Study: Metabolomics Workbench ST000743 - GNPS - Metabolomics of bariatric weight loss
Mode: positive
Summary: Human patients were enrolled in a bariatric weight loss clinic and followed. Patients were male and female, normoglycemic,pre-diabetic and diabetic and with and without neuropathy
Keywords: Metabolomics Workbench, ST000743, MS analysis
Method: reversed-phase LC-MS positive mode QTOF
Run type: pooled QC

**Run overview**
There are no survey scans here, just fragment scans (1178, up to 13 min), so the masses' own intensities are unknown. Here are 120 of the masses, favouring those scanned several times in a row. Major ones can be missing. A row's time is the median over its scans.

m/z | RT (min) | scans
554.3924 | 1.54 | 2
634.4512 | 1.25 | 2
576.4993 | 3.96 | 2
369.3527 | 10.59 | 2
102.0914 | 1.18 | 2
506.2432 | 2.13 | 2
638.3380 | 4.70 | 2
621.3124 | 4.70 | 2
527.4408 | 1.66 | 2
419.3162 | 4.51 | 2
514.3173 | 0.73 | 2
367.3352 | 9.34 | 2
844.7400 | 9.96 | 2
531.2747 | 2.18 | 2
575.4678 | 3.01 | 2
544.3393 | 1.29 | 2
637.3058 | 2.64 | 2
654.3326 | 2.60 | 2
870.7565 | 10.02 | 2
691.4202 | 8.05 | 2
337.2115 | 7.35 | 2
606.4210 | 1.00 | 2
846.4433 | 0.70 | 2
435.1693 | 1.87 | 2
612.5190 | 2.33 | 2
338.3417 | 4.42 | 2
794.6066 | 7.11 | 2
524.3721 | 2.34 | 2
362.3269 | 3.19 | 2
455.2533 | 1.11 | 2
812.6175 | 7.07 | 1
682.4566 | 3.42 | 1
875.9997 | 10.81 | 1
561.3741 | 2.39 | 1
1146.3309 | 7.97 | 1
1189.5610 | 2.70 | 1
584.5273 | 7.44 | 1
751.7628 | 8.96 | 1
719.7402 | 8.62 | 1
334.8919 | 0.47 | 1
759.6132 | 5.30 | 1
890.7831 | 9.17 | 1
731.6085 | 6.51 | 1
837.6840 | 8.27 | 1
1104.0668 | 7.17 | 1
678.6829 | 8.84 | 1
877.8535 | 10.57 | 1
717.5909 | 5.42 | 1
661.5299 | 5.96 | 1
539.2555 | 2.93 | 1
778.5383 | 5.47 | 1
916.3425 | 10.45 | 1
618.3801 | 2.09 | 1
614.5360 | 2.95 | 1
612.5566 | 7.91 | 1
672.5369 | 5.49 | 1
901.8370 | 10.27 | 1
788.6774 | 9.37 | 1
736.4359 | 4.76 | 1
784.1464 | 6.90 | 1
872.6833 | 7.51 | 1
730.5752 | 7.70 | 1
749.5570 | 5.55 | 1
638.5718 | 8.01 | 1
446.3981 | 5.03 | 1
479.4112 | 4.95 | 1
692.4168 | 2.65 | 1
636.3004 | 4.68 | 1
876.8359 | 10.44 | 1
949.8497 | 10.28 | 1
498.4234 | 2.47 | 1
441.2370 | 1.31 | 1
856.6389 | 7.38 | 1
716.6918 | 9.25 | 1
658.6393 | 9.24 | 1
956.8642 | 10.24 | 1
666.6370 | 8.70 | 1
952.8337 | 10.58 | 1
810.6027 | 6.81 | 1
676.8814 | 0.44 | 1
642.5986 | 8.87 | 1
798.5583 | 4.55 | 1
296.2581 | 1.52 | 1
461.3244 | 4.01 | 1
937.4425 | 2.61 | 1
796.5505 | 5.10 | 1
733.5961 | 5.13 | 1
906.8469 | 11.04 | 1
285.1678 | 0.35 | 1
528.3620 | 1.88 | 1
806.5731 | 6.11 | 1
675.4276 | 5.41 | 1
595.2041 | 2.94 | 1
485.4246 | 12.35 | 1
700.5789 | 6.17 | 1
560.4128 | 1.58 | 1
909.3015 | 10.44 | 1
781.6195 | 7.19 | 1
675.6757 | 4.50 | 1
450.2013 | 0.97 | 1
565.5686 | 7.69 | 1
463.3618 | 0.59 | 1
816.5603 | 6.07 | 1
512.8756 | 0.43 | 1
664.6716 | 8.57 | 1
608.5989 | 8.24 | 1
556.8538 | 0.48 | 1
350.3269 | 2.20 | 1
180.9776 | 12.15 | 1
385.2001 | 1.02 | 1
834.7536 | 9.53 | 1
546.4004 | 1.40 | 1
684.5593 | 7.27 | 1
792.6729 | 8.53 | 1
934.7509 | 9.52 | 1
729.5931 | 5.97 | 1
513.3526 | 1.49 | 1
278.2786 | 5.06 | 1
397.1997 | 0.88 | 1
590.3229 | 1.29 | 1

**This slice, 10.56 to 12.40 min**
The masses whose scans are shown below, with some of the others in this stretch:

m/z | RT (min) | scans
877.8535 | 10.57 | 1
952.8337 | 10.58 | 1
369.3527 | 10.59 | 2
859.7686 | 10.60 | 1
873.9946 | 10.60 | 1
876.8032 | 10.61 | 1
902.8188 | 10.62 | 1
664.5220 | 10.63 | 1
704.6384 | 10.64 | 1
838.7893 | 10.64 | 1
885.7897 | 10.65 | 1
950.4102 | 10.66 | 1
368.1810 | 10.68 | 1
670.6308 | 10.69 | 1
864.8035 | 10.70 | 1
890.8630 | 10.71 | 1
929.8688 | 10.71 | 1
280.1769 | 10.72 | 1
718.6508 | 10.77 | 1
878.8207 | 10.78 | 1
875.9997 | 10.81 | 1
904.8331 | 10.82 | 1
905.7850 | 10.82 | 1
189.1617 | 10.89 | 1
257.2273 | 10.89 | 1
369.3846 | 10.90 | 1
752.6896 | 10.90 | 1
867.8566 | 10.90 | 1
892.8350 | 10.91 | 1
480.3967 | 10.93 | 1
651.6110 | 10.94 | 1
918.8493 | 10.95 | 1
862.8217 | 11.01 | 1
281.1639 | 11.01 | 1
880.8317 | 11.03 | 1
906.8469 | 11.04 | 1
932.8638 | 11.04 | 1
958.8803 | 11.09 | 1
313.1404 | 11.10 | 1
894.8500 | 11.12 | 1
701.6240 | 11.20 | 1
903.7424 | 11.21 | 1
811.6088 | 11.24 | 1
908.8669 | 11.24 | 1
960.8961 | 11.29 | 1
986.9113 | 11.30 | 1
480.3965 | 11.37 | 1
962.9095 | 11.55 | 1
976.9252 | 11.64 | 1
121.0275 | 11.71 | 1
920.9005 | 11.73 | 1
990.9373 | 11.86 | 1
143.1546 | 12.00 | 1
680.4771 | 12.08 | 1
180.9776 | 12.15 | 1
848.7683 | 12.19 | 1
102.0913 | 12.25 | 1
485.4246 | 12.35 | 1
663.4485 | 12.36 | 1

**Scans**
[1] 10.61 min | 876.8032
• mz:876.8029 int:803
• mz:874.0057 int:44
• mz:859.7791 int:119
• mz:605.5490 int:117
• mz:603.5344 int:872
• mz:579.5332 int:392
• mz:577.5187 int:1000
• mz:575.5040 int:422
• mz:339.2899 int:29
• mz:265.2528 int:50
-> Lipid: TG 52:2 (C55H102O6, [M+NH4]+).
Assigned peaks:
  m/z 876.8029 precursor
  m/z 859.7791 C55H103O6+ loss of NH3
  m/z 605.5490 C39H73O4+
  m/z 603.5344 C39H71O4+
  m/z 579.5332 C37H71O4+
  m/z 577.5187 C37H69O4+
  m/z 575.5040 C37H67O4+
  m/z 265.2528 C18H33O+

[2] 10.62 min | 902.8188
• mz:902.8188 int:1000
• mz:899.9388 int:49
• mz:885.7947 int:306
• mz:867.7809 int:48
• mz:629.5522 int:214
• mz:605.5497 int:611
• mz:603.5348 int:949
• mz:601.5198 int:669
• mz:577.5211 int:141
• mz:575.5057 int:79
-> triacylglycerol; TG 54:3; C57H104O6; [M+NH4]+.
Assigned peaks:
  m/z 902.8188 precursor
  m/z 885.7947 C57H105O6+ loss of NH3
  m/z 867.7809 C57H103O5+ loss of H2O + NH3
  m/z 629.5522 C41H73O4+
  m/z 605.5497 C39H73O4+
  m/z 603.5348 C39H71O4+
  m/z 601.5198 C39H69O4+
  m/z 577.5211 C37H69O4+
  m/z 575.5057 C37H67O4+

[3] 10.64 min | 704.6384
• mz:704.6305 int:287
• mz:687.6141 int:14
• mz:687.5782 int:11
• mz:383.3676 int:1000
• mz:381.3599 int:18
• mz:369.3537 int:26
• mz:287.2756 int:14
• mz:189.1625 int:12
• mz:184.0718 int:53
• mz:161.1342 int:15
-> Tentatively CCCCCC=CCC=CCC=CCCCCCCC(=O)OC1CCC2(C)C(=CCC3C2CCC2(C)C(C(C)C=CC(C)C(C)C)CCC32)C1 or a related isomer (C48H78O2, [M+NH4]+). Estimated probability 0.65.
Assigned peaks:
  m/z 704.6305 precursor
  m/z 383.3676 C28H47+

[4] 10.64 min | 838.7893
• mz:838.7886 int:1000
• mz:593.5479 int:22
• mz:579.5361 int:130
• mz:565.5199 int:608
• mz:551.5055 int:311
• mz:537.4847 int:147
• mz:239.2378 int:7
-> [M+NH4]+ of TG 49:0, C52H100O6 (rule-based lipid annotation).
Assigned peaks:
  m/z 838.7886 precursor
  m/z 579.5361 C37H71O4+
  m/z 565.5199 C36H69O4+
  m/z 551.5055 C35H67O4+
  m/z 537.4847 C34H65O4+

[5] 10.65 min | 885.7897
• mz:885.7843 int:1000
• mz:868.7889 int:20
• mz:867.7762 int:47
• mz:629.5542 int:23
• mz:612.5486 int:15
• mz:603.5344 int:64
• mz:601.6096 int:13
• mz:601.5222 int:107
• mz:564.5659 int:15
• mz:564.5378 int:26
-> Elutes with scan 2, and together they fit one molecule, C57H104O6, as [M+NH4]+ there and [M+H]+ here. So this ion is probably C57H105O6+.
Assigned peaks:
  m/z 885.7843 precursor
  m/z 868.7889 C57H104O5+•
  m/z 867.7762 C57H103O5+ loss of H2O
  m/z 629.5542 C41H73O4+
  m/z 612.5486 C41H72O3+•
  m/z 603.5344 C39H71O4+
  m/z 601.5222 C39H69O4+
  m/z 564.5659 C41H72+•

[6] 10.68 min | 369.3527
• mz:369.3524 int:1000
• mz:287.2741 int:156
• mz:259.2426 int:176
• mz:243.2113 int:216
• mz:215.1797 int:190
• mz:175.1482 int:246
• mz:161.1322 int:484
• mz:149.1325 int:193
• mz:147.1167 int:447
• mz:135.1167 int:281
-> The ion is C27H45+. Estimated probability 1.00.
Assigned peaks:
  m/z 369.3524 precursor
  m/z 287.2741 C21H35+ loss of C6H10
  m/z 259.2426 C19H31+
  m/z 243.2113 C18H27+
  m/z 215.1797 C16H23+
  m/z 175.1482 C13H19+
  m/z 161.1322 C12H17+
  m/z 149.1325 C11H17+
  m/z 147.1167 C11H15+
  m/z 135.1167 C10H15+

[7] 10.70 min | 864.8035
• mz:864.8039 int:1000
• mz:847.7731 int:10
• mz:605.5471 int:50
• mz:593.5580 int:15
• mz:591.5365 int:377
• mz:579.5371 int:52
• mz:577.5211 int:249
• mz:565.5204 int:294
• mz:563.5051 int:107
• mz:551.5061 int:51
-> Level 3: TG 51:1 | C54H102O6 | [M+NH4]+. Only the total of carbons and double bonds is known.
Assigned peaks:
  m/z 864.8039 precursor
  m/z 605.5471 C39H73O4+
  m/z 591.5365 C38H71O4+
  m/z 579.5371 C37H71O4+
  m/z 577.5211 C37H69O4+
  m/z 565.5204 C36H69O4+
  m/z 563.5051 C36H67O4+
  m/z 551.5061 C35H67O4+

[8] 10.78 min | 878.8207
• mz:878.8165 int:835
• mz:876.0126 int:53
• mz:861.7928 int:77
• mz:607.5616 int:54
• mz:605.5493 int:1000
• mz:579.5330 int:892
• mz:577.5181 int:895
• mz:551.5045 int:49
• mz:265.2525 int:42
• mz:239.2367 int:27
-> Lipid: TG 52:1 (C55H104O6, [M+NH4]+).
Assigned peaks:
  m/z 878.8165 precursor
  m/z 861.7928 C55H105O6+ loss of NH3
  m/z 605.5493 C39H73O4+
  m/z 579.5330 C37H71O4+
  m/z 577.5181 C37H69O4+
  m/z 551.5045 C35H67O4+
  m/z 265.2525 C18H33O+

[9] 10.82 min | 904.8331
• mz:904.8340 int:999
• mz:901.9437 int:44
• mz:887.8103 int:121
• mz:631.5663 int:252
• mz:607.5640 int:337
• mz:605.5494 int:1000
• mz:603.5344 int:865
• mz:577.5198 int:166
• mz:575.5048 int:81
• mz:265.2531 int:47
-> Lipid: TG 54:2 (C57H106O6, [M+NH4]+).
Assigned peaks:
  m/z 904.8340 precursor
  m/z 887.8103 C57H107O6+ loss of NH3
  m/z 631.5663 C41H75O4+
  m/z 607.5640 C39H75O4+
  m/z 605.5494 C39H73O4+
  m/z 603.5344 C39H71O4+
  m/z 577.5198 C37H69O4+
  m/z 575.5048 C37H67O4+
  m/z 265.2531 C18H33O+

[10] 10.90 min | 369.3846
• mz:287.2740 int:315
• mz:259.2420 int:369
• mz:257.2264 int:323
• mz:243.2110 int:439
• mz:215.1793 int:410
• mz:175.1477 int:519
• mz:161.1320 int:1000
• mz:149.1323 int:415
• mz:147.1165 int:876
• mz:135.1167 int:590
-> Fragments with one fitting formula: 161.1320 C12H17+, 149.1323 C11H17+, 147.1165 C11H15+, 135.1167 C10H15+. Ranked ion formulas (unconfirmed): C23H49N2O+, score 0.19.

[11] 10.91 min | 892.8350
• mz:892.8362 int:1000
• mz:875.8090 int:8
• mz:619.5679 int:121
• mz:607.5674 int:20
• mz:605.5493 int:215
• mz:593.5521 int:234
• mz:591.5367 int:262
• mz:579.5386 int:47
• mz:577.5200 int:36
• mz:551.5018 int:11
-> [M+NH4]+ of TG 53:1, C56H106O6 (rule-based lipid annotation).
Assigned peaks:
  m/z 892.8362 precursor
  m/z 619.5679 C40H75O4+
  m/z 607.5674 C39H75O4+
  m/z 605.5493 C39H73O4+
  m/z 593.5521 C38H73O4+
  m/z 591.5367 C38H71O4+
  m/z 579.5386 C37H71O4+
  m/z 577.5200 C37H69O4+
  m/z 551.5018 C35H67O4+

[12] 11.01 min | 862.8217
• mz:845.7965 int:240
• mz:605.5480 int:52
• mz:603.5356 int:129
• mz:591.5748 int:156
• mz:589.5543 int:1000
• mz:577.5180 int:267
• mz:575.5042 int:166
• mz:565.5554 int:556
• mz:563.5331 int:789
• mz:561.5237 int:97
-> Tentative composition C55H108NO5+.
Assigned peaks:
  m/z 845.7965 C55H105O5+ loss of NH3
  m/z 605.5480 C39H73O4+
  m/z 591.5748 C39H75O3+
  m/z 589.5543 C39H73O3+
  m/z 577.5180 C37H69O4+
  m/z 565.5554 C37H73O3+
  m/z 561.5237 C37H69O3+

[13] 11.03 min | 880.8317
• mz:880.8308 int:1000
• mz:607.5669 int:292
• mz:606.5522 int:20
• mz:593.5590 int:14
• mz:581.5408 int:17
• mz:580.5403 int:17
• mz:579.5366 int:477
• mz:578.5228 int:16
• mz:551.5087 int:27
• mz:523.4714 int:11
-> triacylglycerol; TG 52:0; C55H106O6; [M+NH4]+.
Assigned peaks:
  m/z 880.8308 precursor
  m/z 607.5669 C39H75O4+
  m/z 579.5366 C37H71O4+

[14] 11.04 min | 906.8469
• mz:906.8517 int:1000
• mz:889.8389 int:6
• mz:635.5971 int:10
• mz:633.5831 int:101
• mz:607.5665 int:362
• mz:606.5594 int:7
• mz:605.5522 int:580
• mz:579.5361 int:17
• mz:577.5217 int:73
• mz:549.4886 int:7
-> [M+NH4]+ of TG 54:1, C57H108O6 (rule-based lipid annotation).
Assigned peaks:
  m/z 906.8517 precursor
  m/z 633.5831 C41H77O4+
  m/z 607.5665 C39H75O4+
  m/z 605.5522 C39H73O4+
  m/z 577.5217 C37H69O4+

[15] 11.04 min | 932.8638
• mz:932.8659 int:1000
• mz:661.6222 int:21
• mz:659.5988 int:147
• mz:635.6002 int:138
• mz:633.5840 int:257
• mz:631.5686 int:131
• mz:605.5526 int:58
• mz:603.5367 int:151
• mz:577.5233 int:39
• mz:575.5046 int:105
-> Level 3: TG 56:2 | C59H110O6 | [M+NH4]+. Only the total of carbons and double bonds is known.
Assigned peaks:
  m/z 932.8659 precursor
  m/z 659.5988 C43H79O4+
  m/z 635.6002 C41H79O4+
  m/z 633.5840 C41H77O4+
  m/z 631.5686 C41H75O4+
  m/z 605.5526 C39H73O4+
  m/z 603.5367 C39H71O4+
  m/z 575.5046 C37H67O4+

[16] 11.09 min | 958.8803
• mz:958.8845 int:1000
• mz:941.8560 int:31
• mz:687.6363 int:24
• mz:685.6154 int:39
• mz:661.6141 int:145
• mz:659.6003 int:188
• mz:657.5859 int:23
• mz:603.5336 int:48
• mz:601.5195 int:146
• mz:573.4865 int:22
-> Lipid: TG 58:3 (C61H112O6, [M+NH4]+).
Assigned peaks:
  m/z 958.8845 precursor
  m/z 941.8560 C61H113O6+ loss of NH3
  m/z 685.6154 C45H81O4+
  m/z 661.6141 C43H81O4+
  m/z 659.6003 C43H79O4+
  m/z 657.5859 C43H77O4+
  m/z 603.5336 C39H71O4+
  m/z 601.5195 C39H69O4+
  m/z 573.4865 C37H65O4+

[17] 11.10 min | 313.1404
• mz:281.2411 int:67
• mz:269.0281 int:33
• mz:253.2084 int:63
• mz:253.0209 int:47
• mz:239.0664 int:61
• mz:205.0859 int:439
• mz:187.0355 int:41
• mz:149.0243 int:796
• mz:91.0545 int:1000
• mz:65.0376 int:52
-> Fragments with one fitting formula: 91.0545 C7H7+. Ranked ion formulas (unconfirmed): C14H21N2O6+, score 0.45; C12H26O7P+, score 0.25.

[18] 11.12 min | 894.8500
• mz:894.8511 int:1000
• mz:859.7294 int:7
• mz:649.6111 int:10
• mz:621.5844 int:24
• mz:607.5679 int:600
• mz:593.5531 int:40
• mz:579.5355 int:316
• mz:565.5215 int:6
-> Lipid: TG 53:0 (C56H108O6, [M+NH4]+).
Assigned peaks:
  m/z 894.8511 precursor
  m/z 621.5844 C40H77O4+
  m/z 607.5679 C39H75O4+
  m/z 593.5531 C38H73O4+
  m/z 579.5355 C37H71O4+

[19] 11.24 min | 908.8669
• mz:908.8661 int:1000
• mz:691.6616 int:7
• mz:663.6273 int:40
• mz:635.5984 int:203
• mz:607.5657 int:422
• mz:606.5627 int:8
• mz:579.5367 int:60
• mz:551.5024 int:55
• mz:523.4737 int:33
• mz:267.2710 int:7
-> Lipid: TG 54:0 (C57H110O6, [M+NH4]+).
Assigned peaks:
  m/z 908.8661 precursor
  m/z 663.6273 C43H83O4+
  m/z 635.5984 C41H79O4+
  m/z 607.5657 C39H75O4+
  m/z 579.5367 C37H71O4+
  m/z 551.5024 C35H67O4+
  m/z 523.4737 C33H63O4+

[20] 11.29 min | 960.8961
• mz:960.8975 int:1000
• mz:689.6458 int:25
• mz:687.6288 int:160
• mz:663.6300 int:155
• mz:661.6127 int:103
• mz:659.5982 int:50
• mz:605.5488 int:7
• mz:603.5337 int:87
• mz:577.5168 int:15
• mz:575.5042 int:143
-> [M+NH4]+ of TG 58:2, C61H114O6 (rule-based lipid annotation).
Assigned peaks:
  m/z 960.8975 precursor
  m/z 689.6458 C45H85O4+
  m/z 687.6288 C45H83O4+
  m/z 663.6300 C43H83O4+
  m/z 661.6127 C43H81O4+
  m/z 659.5982 C43H79O4+
  m/z 605.5488 C39H73O4+
  m/z 603.5337 C39H71O4+
  m/z 577.5168 C37H69O4+
  m/z 575.5042 C37H67O4+

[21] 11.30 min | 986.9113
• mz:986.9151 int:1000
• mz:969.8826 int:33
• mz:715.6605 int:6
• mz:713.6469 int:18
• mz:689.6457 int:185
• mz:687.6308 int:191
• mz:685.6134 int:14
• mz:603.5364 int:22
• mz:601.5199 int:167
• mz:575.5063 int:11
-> Level 3: TG 60:3 | C63H116O6 | [M+NH4]+.
Assigned peaks:
  m/z 986.9151 precursor
  m/z 969.8826 C63H117O6+ loss of NH3
  m/z 713.6469 C47H85O4+
  m/z 689.6457 C45H85O4+
  m/z 687.6308 C45H83O4+
  m/z 685.6134 C45H81O4+
  m/z 603.5364 C39H71O4+
  m/z 601.5199 C39H69O4+
  m/z 575.5063 C37H67O4+

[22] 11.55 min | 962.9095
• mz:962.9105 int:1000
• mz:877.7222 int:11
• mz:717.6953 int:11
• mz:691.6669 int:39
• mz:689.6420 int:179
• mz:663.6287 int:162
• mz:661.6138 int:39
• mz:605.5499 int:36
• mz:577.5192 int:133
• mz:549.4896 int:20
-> Lipid: TG 58:1 (C61H116O6, [M+NH4]+). Only the total of carbons and double bonds is known.
Assigned peaks:
  m/z 962.9105 precursor
  m/z 689.6420 C45H85O4+
  m/z 663.6287 C43H83O4+
  m/z 661.6138 C43H81O4+
  m/z 605.5499 C39H73O4+
  m/z 577.5192 C37H69O4+
  m/z 549.4896 C35H65O4+

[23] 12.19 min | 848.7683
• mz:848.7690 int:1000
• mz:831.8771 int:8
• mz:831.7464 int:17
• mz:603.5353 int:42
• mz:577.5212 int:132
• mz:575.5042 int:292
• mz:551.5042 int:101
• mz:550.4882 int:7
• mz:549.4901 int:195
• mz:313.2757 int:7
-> [M+NH4]+ of TG 50:2, C53H98O6 (rule-based lipid annotation).
Assigned peaks:
  m/z 848.7690 precursor
  m/z 831.7464 C53H99O6+ loss of NH3
  m/z 603.5353 C39H71O4+
  m/z 577.5212 C37H69O4+
  m/z 575.5042 C37H67O4+
  m/z 551.5042 C35H67O4+
  m/z 549.4901 C35H65O4+

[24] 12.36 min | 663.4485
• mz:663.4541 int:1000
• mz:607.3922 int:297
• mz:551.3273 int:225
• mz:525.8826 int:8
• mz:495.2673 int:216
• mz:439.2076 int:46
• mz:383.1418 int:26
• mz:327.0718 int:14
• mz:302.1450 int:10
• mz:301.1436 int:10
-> Tris(2,4-di-tert-butylphenyl)phosphate, CC(C)(C)c1ccc(OP(=O)(Oc2ccc(C(C)(C)C)cc2C(C)(C)C)Oc2ccc(C(C)(C)C)cc2C(C)(C)C)c(C(C)(C)C)c1 or a close isomer (C42H63O4P, [M+H]+). Estimated probability 0.94.
Chance of each structure for C42H63O4P [M+H]+:
  Tris(2,4-di-tert-butylphenyl)phosphate, CC(C)(C)c1ccc(OP(=O)(Oc2ccc(C(C)(C)C)cc2C(C)(C)C)Oc2ccc(C(C)(C)C)cc2C(C)(C)C)c(C(C)(C)C)c1: 0.47
  not listed: 0.53
Assigned peaks:
  m/z 663.4541 precursor
  m/z 607.3922 C38H56O4P+ loss of C4H8
  m/z 551.3273 C34H48O4P+
  m/z 495.2673 C30H40O4P+
  m/z 383.1418 C22H24O4P+

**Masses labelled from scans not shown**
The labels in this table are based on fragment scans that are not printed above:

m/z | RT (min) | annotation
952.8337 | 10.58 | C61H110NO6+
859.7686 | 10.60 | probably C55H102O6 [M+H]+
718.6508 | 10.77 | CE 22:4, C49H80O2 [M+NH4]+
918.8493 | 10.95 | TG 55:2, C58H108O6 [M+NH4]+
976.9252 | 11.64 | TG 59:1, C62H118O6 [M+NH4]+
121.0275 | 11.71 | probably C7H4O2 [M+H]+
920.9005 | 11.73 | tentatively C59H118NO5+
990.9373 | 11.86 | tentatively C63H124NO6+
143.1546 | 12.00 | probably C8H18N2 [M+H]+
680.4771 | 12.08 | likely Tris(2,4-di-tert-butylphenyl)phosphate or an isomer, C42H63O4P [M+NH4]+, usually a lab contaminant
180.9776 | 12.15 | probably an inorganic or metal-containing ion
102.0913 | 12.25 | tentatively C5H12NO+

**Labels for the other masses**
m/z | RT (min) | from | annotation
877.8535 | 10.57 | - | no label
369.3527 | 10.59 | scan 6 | C27H45+
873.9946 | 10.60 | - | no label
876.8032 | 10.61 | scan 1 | TG 52:2, C55H102O6 [M+NH4]+
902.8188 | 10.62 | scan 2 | TG 54:3, C57H104O6 [M+NH4]+
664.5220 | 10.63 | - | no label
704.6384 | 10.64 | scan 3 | tentatively CCCCCC=CCC=CCC=CCCCCCCC(=O)OC1CCC2(C)C(=CCC3C2CCC2(C)C(C(C)C=CC(C)C(C)C)CCC32)C1 or an isomer, C48H78O2 [M+NH4]+
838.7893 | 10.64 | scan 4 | TG 49:0, C52H100O6 [M+NH4]+
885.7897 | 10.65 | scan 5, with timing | probably [M+H]+ of the molecule that gives 902.8188 (TG 54:3)
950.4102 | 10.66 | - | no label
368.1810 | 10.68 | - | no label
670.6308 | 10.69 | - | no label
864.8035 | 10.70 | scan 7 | TG 51:1, C54H102O6 [M+NH4]+
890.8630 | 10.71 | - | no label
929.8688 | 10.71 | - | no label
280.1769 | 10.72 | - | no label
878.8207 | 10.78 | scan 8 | TG 52:1, C55H104O6 [M+NH4]+
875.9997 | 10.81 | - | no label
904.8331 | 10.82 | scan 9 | TG 54:2, C57H106O6 [M+NH4]+
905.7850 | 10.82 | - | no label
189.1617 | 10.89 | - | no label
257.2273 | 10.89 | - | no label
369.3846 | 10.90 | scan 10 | no label
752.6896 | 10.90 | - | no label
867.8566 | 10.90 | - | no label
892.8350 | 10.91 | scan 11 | TG 53:1, C56H106O6 [M+NH4]+
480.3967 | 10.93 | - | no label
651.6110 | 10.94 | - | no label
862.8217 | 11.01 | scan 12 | tentatively C55H108NO5+
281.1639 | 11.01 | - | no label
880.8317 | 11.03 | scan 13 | TG 52:0, C55H106O6 [M+NH4]+
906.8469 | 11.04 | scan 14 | TG 54:1, C57H108O6 [M+NH4]+
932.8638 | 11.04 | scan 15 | TG 56:2, C59H110O6 [M+NH4]+
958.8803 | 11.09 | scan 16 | TG 58:3, C61H112O6 [M+NH4]+
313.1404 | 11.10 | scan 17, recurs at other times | no label (perhaps background, or a peak's tail)
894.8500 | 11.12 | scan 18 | TG 53:0, C56H108O6 [M+NH4]+
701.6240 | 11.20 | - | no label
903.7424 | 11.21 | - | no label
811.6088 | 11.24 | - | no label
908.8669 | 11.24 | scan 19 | TG 54:0, C57H110O6 [M+NH4]+
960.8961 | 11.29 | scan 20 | TG 58:2, C61H114O6 [M+NH4]+
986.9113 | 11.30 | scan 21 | TG 60:3, C63H116O6 [M+NH4]+
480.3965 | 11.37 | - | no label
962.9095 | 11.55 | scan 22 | TG 58:1, C61H116O6 [M+NH4]+
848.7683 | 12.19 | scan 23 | TG 50:2, C53H98O6 [M+NH4]+
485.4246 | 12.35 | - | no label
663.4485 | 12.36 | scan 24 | Tris(2,4-di-tert-butylphenyl)phosphate or an isomer, C42H63O4P [M+H]+, usually a lab contaminant

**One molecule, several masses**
- At 10.62 min, 2 masses probably come from one molecule, TG 54:3 (C57H104O6): 902.8188 [M+NH4]+ and 885.7897 [M+H]+.